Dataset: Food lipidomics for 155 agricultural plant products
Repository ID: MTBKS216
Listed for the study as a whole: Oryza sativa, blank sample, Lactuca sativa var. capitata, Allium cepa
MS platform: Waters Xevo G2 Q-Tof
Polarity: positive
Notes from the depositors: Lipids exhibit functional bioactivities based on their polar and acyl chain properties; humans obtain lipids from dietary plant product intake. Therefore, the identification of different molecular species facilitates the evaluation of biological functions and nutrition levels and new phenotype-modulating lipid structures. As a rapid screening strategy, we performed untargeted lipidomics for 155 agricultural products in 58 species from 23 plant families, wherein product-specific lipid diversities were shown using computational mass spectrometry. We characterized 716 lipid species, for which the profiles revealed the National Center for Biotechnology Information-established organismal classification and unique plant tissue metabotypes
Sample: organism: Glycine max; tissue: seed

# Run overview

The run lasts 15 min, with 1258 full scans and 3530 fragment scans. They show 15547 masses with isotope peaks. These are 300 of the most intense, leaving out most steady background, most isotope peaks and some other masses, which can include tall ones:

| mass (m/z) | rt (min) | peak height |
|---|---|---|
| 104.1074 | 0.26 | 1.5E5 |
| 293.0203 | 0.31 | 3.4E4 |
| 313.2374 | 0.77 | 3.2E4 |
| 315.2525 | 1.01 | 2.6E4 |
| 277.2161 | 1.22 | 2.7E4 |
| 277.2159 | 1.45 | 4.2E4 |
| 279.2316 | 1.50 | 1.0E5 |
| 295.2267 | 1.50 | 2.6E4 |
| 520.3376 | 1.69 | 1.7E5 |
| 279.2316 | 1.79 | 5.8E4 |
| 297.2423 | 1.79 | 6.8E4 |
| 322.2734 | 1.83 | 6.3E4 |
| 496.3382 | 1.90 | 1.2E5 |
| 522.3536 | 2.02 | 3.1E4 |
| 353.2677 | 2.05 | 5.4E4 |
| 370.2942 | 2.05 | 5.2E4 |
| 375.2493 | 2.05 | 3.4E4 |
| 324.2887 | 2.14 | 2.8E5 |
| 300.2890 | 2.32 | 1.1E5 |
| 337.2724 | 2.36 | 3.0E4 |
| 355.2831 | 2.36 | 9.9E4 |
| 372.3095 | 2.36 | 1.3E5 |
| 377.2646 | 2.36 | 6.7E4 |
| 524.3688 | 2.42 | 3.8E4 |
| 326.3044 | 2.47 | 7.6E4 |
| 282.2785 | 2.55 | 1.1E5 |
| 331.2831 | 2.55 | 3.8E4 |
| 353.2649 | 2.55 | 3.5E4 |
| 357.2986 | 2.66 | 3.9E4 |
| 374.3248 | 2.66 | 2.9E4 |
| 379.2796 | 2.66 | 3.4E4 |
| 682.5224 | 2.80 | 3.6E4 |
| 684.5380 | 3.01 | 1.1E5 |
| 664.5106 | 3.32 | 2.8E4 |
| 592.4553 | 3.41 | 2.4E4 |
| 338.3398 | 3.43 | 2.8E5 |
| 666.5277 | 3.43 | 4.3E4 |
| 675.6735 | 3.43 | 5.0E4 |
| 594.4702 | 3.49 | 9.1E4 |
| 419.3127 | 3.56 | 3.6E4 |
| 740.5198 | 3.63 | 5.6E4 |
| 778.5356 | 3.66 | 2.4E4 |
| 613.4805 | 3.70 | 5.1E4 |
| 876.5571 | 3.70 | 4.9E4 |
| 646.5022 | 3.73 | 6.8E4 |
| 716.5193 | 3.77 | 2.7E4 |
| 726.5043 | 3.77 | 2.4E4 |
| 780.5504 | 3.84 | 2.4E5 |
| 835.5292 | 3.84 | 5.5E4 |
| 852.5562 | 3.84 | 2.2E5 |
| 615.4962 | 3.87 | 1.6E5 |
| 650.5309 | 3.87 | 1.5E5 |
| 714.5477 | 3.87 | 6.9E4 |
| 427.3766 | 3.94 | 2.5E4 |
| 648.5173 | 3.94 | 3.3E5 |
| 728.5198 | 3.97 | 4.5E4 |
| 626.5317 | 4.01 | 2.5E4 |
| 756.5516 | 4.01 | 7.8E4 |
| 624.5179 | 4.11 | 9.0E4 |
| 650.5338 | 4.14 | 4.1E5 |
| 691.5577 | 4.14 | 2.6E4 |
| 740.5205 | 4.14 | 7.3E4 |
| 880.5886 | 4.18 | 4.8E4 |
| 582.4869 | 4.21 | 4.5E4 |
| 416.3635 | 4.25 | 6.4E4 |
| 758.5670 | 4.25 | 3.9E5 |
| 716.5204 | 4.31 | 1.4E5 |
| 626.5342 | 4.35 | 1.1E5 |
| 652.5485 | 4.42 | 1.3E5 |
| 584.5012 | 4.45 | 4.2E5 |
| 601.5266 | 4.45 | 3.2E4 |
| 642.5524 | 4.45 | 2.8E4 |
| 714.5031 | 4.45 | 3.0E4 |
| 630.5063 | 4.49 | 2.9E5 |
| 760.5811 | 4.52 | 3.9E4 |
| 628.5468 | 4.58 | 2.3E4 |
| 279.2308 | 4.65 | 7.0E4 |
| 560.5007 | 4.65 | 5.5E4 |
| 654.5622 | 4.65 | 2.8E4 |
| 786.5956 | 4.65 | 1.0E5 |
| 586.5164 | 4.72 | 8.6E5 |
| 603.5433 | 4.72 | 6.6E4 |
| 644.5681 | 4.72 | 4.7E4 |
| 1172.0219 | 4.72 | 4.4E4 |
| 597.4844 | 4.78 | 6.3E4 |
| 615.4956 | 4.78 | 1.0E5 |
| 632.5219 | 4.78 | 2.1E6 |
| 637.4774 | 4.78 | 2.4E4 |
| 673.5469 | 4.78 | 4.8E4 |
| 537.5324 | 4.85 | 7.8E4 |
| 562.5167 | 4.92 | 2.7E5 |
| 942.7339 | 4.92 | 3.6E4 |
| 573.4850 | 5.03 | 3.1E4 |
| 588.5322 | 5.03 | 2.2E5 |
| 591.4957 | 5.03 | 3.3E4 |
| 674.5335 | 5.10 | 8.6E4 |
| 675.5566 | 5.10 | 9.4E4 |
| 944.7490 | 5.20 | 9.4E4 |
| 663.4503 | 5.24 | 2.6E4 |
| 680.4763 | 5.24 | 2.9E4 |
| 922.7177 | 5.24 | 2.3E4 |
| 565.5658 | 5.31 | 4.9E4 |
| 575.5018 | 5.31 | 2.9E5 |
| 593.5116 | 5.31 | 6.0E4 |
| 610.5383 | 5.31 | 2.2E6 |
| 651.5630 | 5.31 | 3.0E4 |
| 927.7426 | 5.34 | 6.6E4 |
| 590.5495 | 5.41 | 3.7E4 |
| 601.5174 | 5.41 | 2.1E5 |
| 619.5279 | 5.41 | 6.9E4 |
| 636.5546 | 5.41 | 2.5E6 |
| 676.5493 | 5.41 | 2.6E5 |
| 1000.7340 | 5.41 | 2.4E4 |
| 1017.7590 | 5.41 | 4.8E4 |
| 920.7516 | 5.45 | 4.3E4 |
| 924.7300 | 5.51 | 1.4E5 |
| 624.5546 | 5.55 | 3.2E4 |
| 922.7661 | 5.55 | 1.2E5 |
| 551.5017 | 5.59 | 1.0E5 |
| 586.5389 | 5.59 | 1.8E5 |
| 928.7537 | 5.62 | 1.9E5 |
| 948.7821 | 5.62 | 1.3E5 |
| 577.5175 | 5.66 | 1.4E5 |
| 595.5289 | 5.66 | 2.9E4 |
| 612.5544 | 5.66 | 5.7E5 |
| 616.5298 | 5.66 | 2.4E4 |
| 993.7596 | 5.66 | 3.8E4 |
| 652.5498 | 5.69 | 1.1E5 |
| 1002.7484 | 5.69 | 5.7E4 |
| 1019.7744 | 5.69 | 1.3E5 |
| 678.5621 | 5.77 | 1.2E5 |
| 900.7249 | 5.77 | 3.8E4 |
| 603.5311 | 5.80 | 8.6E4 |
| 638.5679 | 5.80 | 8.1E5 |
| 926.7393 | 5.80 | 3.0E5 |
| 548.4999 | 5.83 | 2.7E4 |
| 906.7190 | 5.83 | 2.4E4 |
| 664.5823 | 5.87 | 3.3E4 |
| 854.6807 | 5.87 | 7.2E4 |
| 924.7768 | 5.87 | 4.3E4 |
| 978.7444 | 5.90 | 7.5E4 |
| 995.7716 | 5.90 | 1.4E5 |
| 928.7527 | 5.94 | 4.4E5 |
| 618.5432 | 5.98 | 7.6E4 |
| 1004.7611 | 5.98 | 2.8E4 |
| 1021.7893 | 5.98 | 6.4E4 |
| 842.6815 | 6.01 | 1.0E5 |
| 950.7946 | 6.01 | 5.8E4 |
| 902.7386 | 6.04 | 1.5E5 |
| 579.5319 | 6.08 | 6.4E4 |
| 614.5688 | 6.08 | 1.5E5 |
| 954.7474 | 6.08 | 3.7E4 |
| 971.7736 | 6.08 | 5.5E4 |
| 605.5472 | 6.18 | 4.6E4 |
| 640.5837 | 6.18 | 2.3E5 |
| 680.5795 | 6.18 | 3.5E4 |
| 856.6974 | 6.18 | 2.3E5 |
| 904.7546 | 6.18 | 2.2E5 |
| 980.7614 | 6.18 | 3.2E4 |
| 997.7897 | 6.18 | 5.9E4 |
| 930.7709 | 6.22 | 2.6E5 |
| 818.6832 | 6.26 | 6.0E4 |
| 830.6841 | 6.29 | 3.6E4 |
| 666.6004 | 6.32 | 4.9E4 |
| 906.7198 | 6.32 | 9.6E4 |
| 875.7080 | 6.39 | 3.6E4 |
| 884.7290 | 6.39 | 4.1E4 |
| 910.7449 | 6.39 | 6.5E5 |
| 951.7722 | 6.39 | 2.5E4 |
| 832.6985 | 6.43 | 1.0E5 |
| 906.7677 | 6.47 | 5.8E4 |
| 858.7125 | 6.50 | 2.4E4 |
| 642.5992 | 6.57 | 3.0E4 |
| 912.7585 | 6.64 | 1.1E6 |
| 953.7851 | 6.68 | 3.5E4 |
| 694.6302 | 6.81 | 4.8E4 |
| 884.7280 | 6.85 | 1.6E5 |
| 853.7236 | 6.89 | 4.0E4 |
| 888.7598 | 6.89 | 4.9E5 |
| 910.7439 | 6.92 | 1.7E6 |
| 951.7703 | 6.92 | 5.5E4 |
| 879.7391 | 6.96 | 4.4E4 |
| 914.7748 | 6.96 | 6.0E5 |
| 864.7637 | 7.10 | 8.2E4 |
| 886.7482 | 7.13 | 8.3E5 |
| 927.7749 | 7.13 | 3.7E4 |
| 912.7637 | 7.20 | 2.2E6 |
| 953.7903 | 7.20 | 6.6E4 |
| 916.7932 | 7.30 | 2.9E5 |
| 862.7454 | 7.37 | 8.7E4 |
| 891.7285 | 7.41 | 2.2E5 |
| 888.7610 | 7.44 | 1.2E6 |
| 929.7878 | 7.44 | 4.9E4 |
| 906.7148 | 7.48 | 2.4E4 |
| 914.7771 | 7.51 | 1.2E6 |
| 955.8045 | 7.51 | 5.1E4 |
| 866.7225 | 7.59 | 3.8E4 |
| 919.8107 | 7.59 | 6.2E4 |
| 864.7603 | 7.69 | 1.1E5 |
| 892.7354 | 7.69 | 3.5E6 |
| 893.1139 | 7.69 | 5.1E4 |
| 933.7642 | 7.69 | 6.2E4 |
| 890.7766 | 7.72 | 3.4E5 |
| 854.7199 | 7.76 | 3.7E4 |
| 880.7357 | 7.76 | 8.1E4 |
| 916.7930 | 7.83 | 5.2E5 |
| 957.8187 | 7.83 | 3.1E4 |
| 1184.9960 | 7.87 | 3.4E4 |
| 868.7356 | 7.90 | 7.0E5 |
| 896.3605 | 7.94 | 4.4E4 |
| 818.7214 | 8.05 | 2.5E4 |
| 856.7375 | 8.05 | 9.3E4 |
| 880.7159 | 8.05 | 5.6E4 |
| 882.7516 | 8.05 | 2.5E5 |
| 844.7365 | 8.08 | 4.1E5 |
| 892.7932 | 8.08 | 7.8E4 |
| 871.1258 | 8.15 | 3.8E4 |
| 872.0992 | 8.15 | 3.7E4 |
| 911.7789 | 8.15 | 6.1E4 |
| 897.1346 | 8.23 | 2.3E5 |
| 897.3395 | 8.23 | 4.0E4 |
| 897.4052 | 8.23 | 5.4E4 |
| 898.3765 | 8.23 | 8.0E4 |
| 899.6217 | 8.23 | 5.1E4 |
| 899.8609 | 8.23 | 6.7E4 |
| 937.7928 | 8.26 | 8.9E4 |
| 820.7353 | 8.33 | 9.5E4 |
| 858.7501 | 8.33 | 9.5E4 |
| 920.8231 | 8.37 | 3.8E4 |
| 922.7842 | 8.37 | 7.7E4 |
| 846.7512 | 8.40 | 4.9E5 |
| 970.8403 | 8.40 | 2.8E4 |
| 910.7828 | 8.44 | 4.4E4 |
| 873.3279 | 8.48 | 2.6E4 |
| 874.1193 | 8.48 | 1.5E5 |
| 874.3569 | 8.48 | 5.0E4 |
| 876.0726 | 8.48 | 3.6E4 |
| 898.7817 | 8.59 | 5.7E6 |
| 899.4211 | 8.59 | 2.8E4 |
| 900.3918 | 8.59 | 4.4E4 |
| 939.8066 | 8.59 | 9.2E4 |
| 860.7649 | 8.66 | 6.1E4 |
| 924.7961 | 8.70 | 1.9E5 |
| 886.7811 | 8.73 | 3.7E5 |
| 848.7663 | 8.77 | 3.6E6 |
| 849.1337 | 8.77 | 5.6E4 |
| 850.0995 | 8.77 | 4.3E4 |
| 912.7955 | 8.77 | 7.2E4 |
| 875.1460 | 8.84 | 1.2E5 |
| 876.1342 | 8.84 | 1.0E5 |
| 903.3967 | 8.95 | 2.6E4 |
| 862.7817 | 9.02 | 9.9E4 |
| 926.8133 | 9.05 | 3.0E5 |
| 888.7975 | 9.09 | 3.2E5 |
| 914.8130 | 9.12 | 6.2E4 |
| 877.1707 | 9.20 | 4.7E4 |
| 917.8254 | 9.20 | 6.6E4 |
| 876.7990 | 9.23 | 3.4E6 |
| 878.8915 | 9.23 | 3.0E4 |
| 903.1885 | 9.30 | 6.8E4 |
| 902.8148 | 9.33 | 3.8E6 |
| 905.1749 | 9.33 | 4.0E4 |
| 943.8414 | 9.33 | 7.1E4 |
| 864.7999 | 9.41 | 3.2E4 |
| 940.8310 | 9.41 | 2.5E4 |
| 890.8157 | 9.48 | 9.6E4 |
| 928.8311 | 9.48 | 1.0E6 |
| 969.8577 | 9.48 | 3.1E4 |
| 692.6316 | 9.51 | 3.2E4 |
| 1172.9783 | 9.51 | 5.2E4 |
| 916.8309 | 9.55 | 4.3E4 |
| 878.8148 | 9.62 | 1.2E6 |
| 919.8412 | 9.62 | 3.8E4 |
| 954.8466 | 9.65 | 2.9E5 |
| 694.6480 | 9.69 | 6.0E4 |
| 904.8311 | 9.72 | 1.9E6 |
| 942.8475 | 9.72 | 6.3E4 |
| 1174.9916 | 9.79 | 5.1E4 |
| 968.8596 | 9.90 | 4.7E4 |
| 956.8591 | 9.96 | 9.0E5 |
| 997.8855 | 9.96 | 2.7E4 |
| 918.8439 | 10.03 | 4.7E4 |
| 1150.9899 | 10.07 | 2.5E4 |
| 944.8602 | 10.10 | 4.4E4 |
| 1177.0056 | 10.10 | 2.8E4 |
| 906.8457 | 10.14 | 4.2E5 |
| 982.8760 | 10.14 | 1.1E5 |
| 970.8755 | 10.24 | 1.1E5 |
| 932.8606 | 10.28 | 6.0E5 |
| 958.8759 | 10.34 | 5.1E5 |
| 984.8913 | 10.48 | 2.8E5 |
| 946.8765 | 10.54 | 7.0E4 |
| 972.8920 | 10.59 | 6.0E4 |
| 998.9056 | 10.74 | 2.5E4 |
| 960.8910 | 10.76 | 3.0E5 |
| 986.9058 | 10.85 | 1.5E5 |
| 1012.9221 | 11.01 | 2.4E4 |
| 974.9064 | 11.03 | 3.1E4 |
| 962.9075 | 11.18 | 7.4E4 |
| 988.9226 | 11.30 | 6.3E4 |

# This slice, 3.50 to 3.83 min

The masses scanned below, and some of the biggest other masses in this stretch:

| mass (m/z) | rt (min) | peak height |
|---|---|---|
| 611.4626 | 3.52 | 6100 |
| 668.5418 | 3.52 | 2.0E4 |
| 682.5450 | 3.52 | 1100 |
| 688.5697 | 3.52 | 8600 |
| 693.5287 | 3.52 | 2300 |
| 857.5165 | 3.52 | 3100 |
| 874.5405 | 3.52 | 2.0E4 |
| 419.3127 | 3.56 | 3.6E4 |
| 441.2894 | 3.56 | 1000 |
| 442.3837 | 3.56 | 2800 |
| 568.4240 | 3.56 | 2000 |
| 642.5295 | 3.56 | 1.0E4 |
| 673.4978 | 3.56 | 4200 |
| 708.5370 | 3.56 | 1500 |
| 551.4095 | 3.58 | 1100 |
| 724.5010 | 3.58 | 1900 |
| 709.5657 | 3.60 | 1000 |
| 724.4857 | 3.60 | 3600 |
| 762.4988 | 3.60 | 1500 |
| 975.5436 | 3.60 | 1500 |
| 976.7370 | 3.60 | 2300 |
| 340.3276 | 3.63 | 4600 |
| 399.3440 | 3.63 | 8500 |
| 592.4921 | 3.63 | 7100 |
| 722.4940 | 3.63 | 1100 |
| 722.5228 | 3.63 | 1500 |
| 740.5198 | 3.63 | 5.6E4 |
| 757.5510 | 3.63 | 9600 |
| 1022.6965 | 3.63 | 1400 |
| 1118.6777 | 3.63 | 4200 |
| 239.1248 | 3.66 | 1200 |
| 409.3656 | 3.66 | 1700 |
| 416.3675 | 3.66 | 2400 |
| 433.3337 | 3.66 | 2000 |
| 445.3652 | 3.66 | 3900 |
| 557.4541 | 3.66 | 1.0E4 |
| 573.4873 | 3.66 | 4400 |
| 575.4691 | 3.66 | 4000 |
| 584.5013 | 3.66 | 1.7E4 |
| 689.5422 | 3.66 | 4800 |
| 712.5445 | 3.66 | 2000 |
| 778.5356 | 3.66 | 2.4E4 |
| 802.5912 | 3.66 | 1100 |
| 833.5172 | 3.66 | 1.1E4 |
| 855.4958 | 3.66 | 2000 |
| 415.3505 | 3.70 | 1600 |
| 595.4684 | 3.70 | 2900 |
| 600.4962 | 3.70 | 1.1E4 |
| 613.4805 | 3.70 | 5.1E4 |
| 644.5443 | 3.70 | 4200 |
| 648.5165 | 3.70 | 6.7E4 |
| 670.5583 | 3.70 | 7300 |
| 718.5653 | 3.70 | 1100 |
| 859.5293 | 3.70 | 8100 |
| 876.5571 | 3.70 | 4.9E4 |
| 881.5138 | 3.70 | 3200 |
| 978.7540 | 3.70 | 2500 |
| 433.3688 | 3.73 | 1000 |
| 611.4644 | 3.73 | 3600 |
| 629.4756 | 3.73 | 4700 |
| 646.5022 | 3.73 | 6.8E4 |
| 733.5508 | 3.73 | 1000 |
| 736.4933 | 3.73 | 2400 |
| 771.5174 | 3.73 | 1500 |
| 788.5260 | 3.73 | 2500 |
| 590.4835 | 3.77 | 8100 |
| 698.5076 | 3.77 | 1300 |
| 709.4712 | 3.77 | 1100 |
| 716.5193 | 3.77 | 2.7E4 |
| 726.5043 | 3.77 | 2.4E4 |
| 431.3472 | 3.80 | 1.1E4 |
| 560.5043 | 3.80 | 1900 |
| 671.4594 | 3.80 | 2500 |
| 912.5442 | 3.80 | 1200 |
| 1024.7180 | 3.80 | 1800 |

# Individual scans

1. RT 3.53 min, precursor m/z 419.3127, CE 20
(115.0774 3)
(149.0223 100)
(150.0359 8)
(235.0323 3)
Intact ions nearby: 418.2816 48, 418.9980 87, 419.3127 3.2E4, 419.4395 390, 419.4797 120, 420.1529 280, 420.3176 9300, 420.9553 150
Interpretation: The ion is C26H43O4+. A better scan would help confirm this.

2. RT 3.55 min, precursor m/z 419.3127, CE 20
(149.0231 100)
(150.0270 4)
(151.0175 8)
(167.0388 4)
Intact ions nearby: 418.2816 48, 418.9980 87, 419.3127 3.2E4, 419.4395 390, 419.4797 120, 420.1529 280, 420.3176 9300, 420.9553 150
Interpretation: Tentatively Diisononyl phthalate, CC(C)CCCCCCOC(=O)c1ccccc1C(=O)OCCCCCCC(C)C or a related isomer (C26H42O4, [M+H]+). Class: Benzene and substituted derivatives. A better scan would help confirm this.
Possible structures for C26H42O4 [M+H]+ (probability): Diisononyl phthalate, CC(C)CCCCCCOC(=O)c1ccccc1C(=O)OCCCCCCC(C)C (0.27) | Dinonyl phthalate, CCCCCCCCCOC(=O)c1ccccc1C(=O)OCCCCCCCCC (0.09) | Octyl decyl phthalate, CCCCCCCCCCOC(=O)c1ccccc1C(=O)OCCCCCCCC (0.08) | 2-O-(3-methylbutyl) 1-O-tridecyl benzene-1,2-dicarboxylate, CCCCCCCCCCCCCOC(=O)c1ccccc1C(=O)OCCC(C)C (0.04) | 2-O-dodecyl 1-O-hexyl benzene-1,2-dicarboxylate, CCCCCCCCCCCCOC(=O)c1ccccc1C(=O)OCCCCCC (0.03) | something else (0.49)
Annotated peaks: 149.0231 C8H5O3+

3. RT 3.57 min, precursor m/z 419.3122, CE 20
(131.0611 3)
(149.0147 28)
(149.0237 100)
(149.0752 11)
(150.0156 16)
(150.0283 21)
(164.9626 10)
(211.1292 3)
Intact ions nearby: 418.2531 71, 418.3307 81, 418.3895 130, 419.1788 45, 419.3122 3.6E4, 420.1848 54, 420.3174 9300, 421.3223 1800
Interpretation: Ion formula probably C26H43O4+. A better scan would help confirm this.
Annotated peaks: 149.0237 C8H5O3+

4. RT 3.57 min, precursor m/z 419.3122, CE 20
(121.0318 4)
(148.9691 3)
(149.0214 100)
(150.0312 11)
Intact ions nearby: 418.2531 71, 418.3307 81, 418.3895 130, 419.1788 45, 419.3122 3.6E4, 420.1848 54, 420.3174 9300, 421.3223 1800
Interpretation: The ion is C26H43O4+. A better scan would help confirm this. Some main peaks are unassigned, so the spectrum may be mixed.

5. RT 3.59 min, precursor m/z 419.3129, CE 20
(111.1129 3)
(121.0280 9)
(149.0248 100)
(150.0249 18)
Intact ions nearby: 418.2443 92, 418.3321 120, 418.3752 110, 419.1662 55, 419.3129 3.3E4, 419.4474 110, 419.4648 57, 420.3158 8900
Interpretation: The ion is C26H43O4+. A better scan would help confirm this.

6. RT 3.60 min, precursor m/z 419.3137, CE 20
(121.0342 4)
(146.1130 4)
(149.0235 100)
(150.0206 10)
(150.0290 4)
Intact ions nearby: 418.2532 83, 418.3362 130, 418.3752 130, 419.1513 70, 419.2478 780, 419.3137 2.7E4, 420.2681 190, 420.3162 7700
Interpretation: Ion C26H43O4+, likely [M+H]+ of C26H42O4; structure open. Class: Benzene and substituted derivatives. A better scan would help confirm this.
Annotated peaks: 149.0235 C8H5O3+

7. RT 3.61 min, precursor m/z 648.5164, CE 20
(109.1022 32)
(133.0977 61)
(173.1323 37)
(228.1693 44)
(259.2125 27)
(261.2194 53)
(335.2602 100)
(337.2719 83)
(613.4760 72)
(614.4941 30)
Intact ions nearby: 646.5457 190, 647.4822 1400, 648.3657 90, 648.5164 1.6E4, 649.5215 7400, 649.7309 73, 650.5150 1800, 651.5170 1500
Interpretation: Ion formula probably C39H70NO6+. A better scan would help confirm this.

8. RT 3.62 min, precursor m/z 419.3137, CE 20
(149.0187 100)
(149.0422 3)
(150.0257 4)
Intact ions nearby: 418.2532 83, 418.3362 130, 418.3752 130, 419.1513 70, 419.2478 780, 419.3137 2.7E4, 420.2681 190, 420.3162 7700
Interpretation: The ion is C26H43O4+. Some main peaks are unassigned, so the spectrum may be mixed.

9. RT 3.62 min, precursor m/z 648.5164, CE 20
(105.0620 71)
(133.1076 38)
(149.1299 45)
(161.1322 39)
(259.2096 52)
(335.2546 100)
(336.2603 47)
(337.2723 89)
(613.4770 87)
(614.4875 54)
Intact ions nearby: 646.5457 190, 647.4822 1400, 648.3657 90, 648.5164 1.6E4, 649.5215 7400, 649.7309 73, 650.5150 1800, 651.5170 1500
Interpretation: Ion formula probably C39H70NO6+. A better scan would help confirm this. Some main peaks are unassigned, so the spectrum may be mixed.

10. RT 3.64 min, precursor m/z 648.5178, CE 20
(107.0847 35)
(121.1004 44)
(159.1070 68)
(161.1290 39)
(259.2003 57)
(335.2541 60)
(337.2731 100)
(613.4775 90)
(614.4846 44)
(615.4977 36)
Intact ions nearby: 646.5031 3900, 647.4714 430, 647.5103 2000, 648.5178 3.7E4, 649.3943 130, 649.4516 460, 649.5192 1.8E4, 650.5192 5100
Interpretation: Ion formula probably C39H70NO6+.

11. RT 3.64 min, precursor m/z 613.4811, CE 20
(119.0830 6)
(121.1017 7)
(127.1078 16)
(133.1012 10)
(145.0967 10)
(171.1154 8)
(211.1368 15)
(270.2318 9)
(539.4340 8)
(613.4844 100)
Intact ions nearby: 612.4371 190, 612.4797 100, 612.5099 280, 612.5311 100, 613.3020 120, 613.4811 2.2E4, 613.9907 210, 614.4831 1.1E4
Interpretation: Comes out with scan 7, and together they fit one molecule, C39H66O6, as [M+NH4]+ there and [M+H-H2O]+ here. So this ion is probably C39H65O5+.

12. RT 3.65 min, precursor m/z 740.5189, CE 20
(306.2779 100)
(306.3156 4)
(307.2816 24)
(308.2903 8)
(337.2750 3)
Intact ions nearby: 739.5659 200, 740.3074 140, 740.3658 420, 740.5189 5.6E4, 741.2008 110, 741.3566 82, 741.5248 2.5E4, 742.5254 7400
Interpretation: [M+H]+ of C41H74NO8P; probably LNAPE 18:2/N-18:2, CCCCCC=CCC=CCCCCCCCC(=O)NCCOP(=O)(O)OCC(O)COC(=O)CCCCCCCC=CCC=CCCCCC or a near isomer.
Annotated peaks: 306.2779 C20H36NO+

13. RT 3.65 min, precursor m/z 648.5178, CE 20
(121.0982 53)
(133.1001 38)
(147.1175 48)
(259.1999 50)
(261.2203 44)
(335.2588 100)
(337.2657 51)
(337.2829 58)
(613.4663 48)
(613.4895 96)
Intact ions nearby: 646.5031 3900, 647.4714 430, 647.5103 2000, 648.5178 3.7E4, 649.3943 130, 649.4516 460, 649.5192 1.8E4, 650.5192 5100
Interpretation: Ion formula probably C39H70NO6+.

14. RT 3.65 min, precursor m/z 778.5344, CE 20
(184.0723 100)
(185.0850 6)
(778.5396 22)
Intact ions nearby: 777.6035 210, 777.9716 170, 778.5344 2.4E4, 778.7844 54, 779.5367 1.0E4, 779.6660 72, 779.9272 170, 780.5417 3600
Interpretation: Ion C44H77NO8P+, likely [M+H]+ of C44H76NO8P; structure open.
Annotated peaks: 184.0723 C5H15NO4P+ | 778.5396 C44H77NO8P+ (precursor)

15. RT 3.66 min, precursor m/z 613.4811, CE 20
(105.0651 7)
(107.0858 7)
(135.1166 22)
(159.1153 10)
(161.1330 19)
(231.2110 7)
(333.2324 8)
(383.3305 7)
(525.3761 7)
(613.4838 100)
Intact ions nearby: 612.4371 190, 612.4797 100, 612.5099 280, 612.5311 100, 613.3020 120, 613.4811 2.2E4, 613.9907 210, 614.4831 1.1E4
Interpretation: Elutes with scan 7, and the two masses fit one molecule, C39H66O6, as [M+NH4]+ there and [M+H-H2O]+ here. That would make the ion C39H65O5+.

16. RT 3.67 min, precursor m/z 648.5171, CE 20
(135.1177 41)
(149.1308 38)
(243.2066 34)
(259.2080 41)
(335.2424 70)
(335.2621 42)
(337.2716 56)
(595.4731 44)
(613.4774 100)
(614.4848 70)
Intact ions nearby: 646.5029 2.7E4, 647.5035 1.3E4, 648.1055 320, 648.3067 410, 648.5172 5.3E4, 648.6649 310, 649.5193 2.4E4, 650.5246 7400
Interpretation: Ion formula probably C39H70NO6+.

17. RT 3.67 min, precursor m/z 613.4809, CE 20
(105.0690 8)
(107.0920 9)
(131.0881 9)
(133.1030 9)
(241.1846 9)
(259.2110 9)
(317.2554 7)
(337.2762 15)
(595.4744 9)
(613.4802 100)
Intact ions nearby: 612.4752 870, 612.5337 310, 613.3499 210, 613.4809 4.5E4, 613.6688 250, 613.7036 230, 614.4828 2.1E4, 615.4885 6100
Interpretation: Elutes with scan 7, and the two masses fit one molecule, C39H66O6, as [M+NH4]+ there and [M+H-H2O]+ here. Going by this scan only: Neutral losses: H2O to 595.4744.

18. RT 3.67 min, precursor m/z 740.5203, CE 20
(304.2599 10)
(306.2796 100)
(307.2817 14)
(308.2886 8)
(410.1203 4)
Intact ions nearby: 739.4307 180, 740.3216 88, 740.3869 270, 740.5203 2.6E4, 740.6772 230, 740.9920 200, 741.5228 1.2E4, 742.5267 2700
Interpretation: Tentatively LNAPE 18:2/N-18:2, CCCCCC=CCC=CCCCCCCCC(=O)NCCOP(=O)(O)OCC(O)COC(=O)CCCCCCCC=CCC=CCCCCC or a related isomer (C41H74NO8P, [M+H]+). Class: Glycerophospholipids.
Annotated peaks: 306.2796 C20H36NO+

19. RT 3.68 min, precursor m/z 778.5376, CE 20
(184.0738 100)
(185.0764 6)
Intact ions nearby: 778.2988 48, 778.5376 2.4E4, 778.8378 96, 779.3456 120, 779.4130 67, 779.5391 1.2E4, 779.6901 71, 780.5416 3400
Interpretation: Ion C44H77NO8P+, likely [M+H]+ of C44H76NO8P; structure open. Class: Glycerophospholipids.
Annotated peaks: 184.0738 C5H15NO4P+

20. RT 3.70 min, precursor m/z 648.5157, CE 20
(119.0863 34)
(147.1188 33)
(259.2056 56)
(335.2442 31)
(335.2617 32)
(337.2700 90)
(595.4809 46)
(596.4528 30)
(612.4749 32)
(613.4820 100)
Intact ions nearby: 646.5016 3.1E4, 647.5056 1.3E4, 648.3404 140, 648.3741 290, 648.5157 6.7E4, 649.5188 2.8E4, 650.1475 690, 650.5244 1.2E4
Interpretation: Ion formula probably C39H70NO6+.
Annotated peaks: 119.0863 C9H11+ | 259.2056 C18H27O+ | 335.2442 C17H35O6+ | 335.2617 C24H33N+• | 595.4809 C35H65NO6+• | 612.4749 C39H64O5+• | 613.4820 C39H65O5+

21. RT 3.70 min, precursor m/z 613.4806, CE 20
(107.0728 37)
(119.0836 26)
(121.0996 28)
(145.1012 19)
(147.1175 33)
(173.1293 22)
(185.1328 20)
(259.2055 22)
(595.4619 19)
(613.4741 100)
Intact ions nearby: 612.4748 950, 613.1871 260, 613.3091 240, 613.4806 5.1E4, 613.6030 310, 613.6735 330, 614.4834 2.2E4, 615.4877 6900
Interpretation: Appears at about the same time as scan 7, and together they fit one molecule, C39H66O6, as [M+NH4]+ there and [M+H-H2O]+ here. Without that clue: Fragments with one fitting formula: 147.1175 C11H15+, 145.1012 C11H13+.

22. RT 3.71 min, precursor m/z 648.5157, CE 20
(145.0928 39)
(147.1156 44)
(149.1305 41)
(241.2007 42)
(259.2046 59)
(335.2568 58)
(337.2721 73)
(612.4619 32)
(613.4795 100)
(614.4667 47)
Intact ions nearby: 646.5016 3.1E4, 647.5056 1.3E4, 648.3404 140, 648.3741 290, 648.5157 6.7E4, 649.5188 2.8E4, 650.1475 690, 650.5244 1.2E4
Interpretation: Ion formula probably C39H70NO6+.

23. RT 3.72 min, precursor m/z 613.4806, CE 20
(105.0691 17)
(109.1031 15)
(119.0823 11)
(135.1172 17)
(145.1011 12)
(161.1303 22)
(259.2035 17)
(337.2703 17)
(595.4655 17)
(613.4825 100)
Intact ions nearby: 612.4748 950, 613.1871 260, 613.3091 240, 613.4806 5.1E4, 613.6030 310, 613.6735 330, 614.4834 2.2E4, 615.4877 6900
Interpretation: Comes out with scan 7, and together they fit one molecule, C39H66O6, as [M+NH4]+ there and [M+H-H2O]+ here. So this ion is probably C39H65O5+.

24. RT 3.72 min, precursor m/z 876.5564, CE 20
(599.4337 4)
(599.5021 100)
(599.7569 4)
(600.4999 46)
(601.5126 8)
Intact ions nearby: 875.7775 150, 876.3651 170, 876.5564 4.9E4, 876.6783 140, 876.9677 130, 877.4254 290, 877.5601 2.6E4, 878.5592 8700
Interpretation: Ion formula probably C45H83NO13P+.
Annotated peaks: 599.5021 C39H67O4+ | 600.4999 C38H66NO4+

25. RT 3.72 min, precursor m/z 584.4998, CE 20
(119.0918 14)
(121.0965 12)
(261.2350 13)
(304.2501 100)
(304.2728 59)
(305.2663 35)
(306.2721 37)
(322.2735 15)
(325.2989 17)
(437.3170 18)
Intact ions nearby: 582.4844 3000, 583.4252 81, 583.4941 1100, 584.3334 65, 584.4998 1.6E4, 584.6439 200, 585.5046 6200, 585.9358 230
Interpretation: No confident match or formula.

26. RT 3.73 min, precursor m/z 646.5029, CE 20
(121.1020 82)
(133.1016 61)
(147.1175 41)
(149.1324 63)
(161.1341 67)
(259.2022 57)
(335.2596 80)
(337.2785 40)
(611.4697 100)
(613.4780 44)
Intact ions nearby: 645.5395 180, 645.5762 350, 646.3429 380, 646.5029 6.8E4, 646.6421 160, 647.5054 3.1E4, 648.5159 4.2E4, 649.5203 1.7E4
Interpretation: Ion formula probably C39H68NO6+.
Annotated peaks: 133.1016 C10H13+ | 147.1175 C11H15+ | 149.1324 C11H17+ | 335.2596 C21H35O3+ | 337.2785 C24H35N+• | 611.4697 C39H63O5+

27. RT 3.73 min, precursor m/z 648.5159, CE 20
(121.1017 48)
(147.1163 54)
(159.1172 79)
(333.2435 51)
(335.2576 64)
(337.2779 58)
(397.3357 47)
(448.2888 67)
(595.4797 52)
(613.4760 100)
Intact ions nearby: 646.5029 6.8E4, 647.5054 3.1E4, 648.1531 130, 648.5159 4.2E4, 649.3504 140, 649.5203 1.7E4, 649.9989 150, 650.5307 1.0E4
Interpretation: Ion formula probably C39H70NO6+.

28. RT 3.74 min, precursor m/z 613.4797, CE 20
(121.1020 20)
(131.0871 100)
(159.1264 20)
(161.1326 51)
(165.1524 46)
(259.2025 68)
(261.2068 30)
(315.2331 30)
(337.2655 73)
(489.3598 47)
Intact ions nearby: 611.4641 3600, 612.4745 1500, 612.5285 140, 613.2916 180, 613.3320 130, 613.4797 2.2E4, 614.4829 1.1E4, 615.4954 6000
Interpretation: Appears at about the same time as scan 7, and the two masses fit one molecule, C39H66O6, as [M+NH4]+ there and [M+H-H2O]+ here. That would make the ion C39H65O5+.

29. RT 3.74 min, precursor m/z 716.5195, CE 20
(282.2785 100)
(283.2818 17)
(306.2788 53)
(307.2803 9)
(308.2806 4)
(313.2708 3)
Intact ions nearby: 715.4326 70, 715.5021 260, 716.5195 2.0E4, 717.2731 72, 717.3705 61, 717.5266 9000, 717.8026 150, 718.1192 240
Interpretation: Tentatively LNAPE 16:0/N-18:2, CCCCCC=CCC=CCCCCCCCC(=O)NCCOP(=O)(O)OCC(O)COC(=O)CCCCCCCCCCCCCCC or a related isomer (C39H74NO8P, [M+H]+).
Annotated peaks: 282.2785 C18H36NO+ | 306.2788 C20H36NO+

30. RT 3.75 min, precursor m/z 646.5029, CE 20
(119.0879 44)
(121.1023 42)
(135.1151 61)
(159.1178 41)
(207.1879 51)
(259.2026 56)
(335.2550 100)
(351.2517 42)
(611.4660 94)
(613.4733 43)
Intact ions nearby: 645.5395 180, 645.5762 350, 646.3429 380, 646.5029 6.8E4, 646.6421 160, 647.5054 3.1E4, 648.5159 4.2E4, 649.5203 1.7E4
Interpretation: Ion formula probably C39H68NO6+. A better scan would help confirm this.

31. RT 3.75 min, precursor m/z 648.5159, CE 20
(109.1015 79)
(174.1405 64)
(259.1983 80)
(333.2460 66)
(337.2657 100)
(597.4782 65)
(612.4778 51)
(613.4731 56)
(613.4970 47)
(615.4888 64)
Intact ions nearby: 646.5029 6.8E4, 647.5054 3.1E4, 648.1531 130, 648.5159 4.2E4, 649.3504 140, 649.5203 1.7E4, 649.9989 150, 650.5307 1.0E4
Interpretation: Ion formula probably C39H70NO6+.

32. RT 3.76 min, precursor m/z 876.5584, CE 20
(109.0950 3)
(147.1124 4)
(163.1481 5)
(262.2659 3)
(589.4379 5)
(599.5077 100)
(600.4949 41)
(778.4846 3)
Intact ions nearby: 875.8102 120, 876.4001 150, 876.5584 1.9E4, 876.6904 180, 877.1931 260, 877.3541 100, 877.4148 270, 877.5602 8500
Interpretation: Ion formula probably C45H83NO13P+.
Annotated peaks: 163.1481 C12H19+ | 589.4379 C36H62O4P+ | 599.5077 C42H65NO+•

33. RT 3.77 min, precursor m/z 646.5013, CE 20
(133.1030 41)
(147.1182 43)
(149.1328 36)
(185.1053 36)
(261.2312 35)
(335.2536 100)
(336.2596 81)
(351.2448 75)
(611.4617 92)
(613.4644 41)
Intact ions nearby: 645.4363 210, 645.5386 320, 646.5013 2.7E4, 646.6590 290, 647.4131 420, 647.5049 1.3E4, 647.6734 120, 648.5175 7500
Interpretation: Ion formula probably C39H68NO6+. A better scan would help confirm this. Some main peaks are unassigned, so the spectrum may be mixed.

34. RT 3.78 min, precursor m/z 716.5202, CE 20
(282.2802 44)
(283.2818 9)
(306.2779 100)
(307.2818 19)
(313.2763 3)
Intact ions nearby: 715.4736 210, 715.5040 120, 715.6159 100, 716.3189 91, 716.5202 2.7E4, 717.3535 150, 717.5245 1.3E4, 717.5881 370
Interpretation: Tentatively LNAPE 16:0/N-18:2, CCCCCC=CCC=CCCCCCCCC(=O)NCCOP(=O)(O)OCC(O)COC(=O)CCCCCCCCCCCCCCC or a related isomer (C39H74NO8P, [M+H]+).
Annotated peaks: 282.2802 C18H36NO+ | 306.2779 C20H36NO+

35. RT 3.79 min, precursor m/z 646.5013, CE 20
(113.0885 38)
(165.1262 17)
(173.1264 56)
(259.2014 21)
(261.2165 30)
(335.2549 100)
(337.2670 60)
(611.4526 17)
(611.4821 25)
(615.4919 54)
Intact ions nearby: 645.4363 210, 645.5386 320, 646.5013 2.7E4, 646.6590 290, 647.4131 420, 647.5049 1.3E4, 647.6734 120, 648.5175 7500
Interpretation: Ion formula probably C39H68NO6+. A better scan would help confirm this. Some main peaks are unassigned, so the spectrum may be mixed.

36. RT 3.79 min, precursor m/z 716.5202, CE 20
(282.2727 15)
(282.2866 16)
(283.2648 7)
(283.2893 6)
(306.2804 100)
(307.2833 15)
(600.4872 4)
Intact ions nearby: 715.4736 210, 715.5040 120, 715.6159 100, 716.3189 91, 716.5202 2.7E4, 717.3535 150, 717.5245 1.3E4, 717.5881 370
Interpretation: Tentatively LNAPE 16:0/N-18:2, CCCCCC=CCC=CCCCCCCCC(=O)NCCOP(=O)(O)OCC(O)COC(=O)CCCCCCCCCCCCCCC or a related isomer (C39H74NO8P, [M+H]+).
Annotated peaks: 283.2648 C18H35O2+ | 306.2804 C20H36NO+

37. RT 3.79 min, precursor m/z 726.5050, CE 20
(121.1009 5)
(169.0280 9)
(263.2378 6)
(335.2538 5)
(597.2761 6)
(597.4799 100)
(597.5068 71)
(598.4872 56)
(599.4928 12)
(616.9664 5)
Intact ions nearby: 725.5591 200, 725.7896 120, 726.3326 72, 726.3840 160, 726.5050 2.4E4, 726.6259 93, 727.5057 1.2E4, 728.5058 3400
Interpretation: Tentatively CCC=CCC=CCC=CCCCCCCCC(=O)OC(COC(=O)CCCCCCCC=CCC=CCCCCC)COP(=O)(O)OC or a related isomer (C40H69O8P, [M+NH4]+).
Annotated peaks: 263.2378 C18H31O+

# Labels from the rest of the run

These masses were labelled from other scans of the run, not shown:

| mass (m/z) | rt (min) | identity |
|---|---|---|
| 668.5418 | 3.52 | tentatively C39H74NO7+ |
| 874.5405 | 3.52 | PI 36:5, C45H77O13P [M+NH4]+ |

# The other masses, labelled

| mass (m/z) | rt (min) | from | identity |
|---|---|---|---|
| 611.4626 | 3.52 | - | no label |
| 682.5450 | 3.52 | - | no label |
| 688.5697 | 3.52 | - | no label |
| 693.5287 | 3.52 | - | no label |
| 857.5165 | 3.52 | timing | probably [M+H]+ of the molecule that gives 874.5405 (PI 36:5) |
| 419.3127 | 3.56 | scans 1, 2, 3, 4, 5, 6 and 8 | tentatively Diisononyl phthalate or an isomer, C26H42O4 [M+H]+, usually a lab contaminant |
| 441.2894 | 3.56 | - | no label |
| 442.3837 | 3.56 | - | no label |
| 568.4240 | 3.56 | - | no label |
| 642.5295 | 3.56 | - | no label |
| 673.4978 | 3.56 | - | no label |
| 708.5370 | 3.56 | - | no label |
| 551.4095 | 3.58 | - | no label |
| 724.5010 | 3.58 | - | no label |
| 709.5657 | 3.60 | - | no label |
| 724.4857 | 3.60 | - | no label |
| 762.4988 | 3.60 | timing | probably [M+Na]+ of the molecule that gives 740.5198 (likely LNAPE 18:2/N-18:2 or an isomer) |
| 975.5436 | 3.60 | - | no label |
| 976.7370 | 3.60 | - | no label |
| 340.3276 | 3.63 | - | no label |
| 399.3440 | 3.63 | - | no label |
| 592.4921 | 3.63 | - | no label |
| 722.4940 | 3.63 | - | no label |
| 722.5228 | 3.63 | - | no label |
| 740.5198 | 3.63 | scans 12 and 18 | likely LNAPE 18:2/N-18:2 or an isomer, C41H74NO8P [M+H]+ |
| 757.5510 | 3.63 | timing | probably [M+NH4]+ of the molecule that gives 740.5198 (likely LNAPE 18:2/N-18:2 or an isomer) |
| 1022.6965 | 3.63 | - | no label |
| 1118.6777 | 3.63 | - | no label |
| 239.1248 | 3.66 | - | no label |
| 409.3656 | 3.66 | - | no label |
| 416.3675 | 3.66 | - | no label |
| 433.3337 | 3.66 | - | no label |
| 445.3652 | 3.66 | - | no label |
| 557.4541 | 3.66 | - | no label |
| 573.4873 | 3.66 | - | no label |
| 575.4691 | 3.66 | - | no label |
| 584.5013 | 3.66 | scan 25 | no label |
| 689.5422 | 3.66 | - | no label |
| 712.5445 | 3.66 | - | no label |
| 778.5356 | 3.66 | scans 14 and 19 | probably C44H76NO8P [M+H]+ |
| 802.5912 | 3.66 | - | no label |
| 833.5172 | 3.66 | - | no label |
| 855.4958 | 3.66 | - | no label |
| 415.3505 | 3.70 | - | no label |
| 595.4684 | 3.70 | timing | probably [M+H-2H2O]+ of the molecule that gives 648.5165 (tentatively C39H66O6) |
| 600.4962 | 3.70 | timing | probably an in-source fragment of the molecule that gives 876.5571 (tentatively C45H79O13P) |
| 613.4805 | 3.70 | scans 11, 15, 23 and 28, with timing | probably [M+H-H2O]+ of the molecule that gives 648.5165 (tentatively C39H66O6) |
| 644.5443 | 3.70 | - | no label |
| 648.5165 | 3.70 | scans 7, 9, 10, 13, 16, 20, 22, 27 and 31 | tentatively C39H70NO6+, which with 613.4805 and 595.4684 fits [M+NH4]+ of C39H66O6 |
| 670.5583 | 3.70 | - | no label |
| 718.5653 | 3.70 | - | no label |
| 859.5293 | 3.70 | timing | probably [M+H]+ of the molecule that gives 876.5571 (tentatively C45H79O13P) |
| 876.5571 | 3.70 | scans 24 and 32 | tentatively C45H83NO13P+, which with 859.5293, 881.5138 and 600.4962 fits [M+NH4]+ of C45H79O13P |
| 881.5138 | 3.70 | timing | probably [M+Na]+ of the molecule that gives 876.5571 (tentatively C45H79O13P) |
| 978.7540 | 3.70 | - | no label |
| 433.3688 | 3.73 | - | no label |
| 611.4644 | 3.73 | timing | probably [M+H-H2O]+ of the molecule that gives 646.5022 (tentatively C39H64O6) |
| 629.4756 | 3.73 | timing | probably [M+H]+ of the molecule that gives 646.5022 (tentatively C39H64O6) |
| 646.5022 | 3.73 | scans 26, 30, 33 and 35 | tentatively C39H68NO6+, which with 629.4756 and 611.4644 fits [M+NH4]+ of C39H64O6 |
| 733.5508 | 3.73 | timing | probably [M+NH4]+ of the molecule that gives 716.5193 (tentatively LNAPE 16:0/N-18:2 or an isomer) |
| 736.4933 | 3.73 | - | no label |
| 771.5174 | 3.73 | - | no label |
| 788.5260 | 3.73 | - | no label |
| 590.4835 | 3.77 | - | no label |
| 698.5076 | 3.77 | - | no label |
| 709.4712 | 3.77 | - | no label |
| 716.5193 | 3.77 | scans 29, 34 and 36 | tentatively LNAPE 16:0/N-18:2 or an isomer, C39H74NO8P [M+H]+ |
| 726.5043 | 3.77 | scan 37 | tentatively CCC=CCC=CCC=CCCCCCCCC(=O)OC(COC(=O)CCCCCCCC=CCC=CCCCCC)COP(=O)(O)OC or an isomer, C40H69O8P [M+NH4]+ |
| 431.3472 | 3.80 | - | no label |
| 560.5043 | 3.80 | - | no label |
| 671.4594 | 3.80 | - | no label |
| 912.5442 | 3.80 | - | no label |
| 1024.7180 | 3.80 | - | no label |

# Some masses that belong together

- At 3.52 min, 2 masses probably come from one molecule, PI 36:5 (C45H77O13P): 874.5405 [M+NH4]+ and 857.5165 [M+H]+.
- At 3.63 min, 3 masses probably come from one molecule, likely LNAPE 18:2/N-18:2 or an isomer (C41H74NO8P): 740.5198 [M+H]+, 762.4988 [M+Na]+ and 757.5510 [M+NH4]+.
- At 3.70 min, 3 masses probably come from one molecule, C39H66O6: 648.5165 [M+NH4]+, 613.4805 [M+H-H2O]+ and 595.4684 [M+H-2H2O]+.
- At 3.70 min, 4 masses probably come from one molecule, C45H79O13P: 876.5571 [M+NH4]+, 859.5293 [M+H]+, 881.5138 [M+Na]+ and 600.4962 fragment.
- At 3.73 min, 3 masses probably come from one molecule, C39H64O6: 646.5022 [M+NH4]+, 629.4756 [M+H]+ and 611.4644 [M+H-H2O]+.
- At 3.77 min, 2 masses probably come from one molecule, tentatively LNAPE 16:0/N-18:2 or an isomer (C39H74NO8P): 716.5193 [M+H]+ and 733.5508 [M+NH4]+.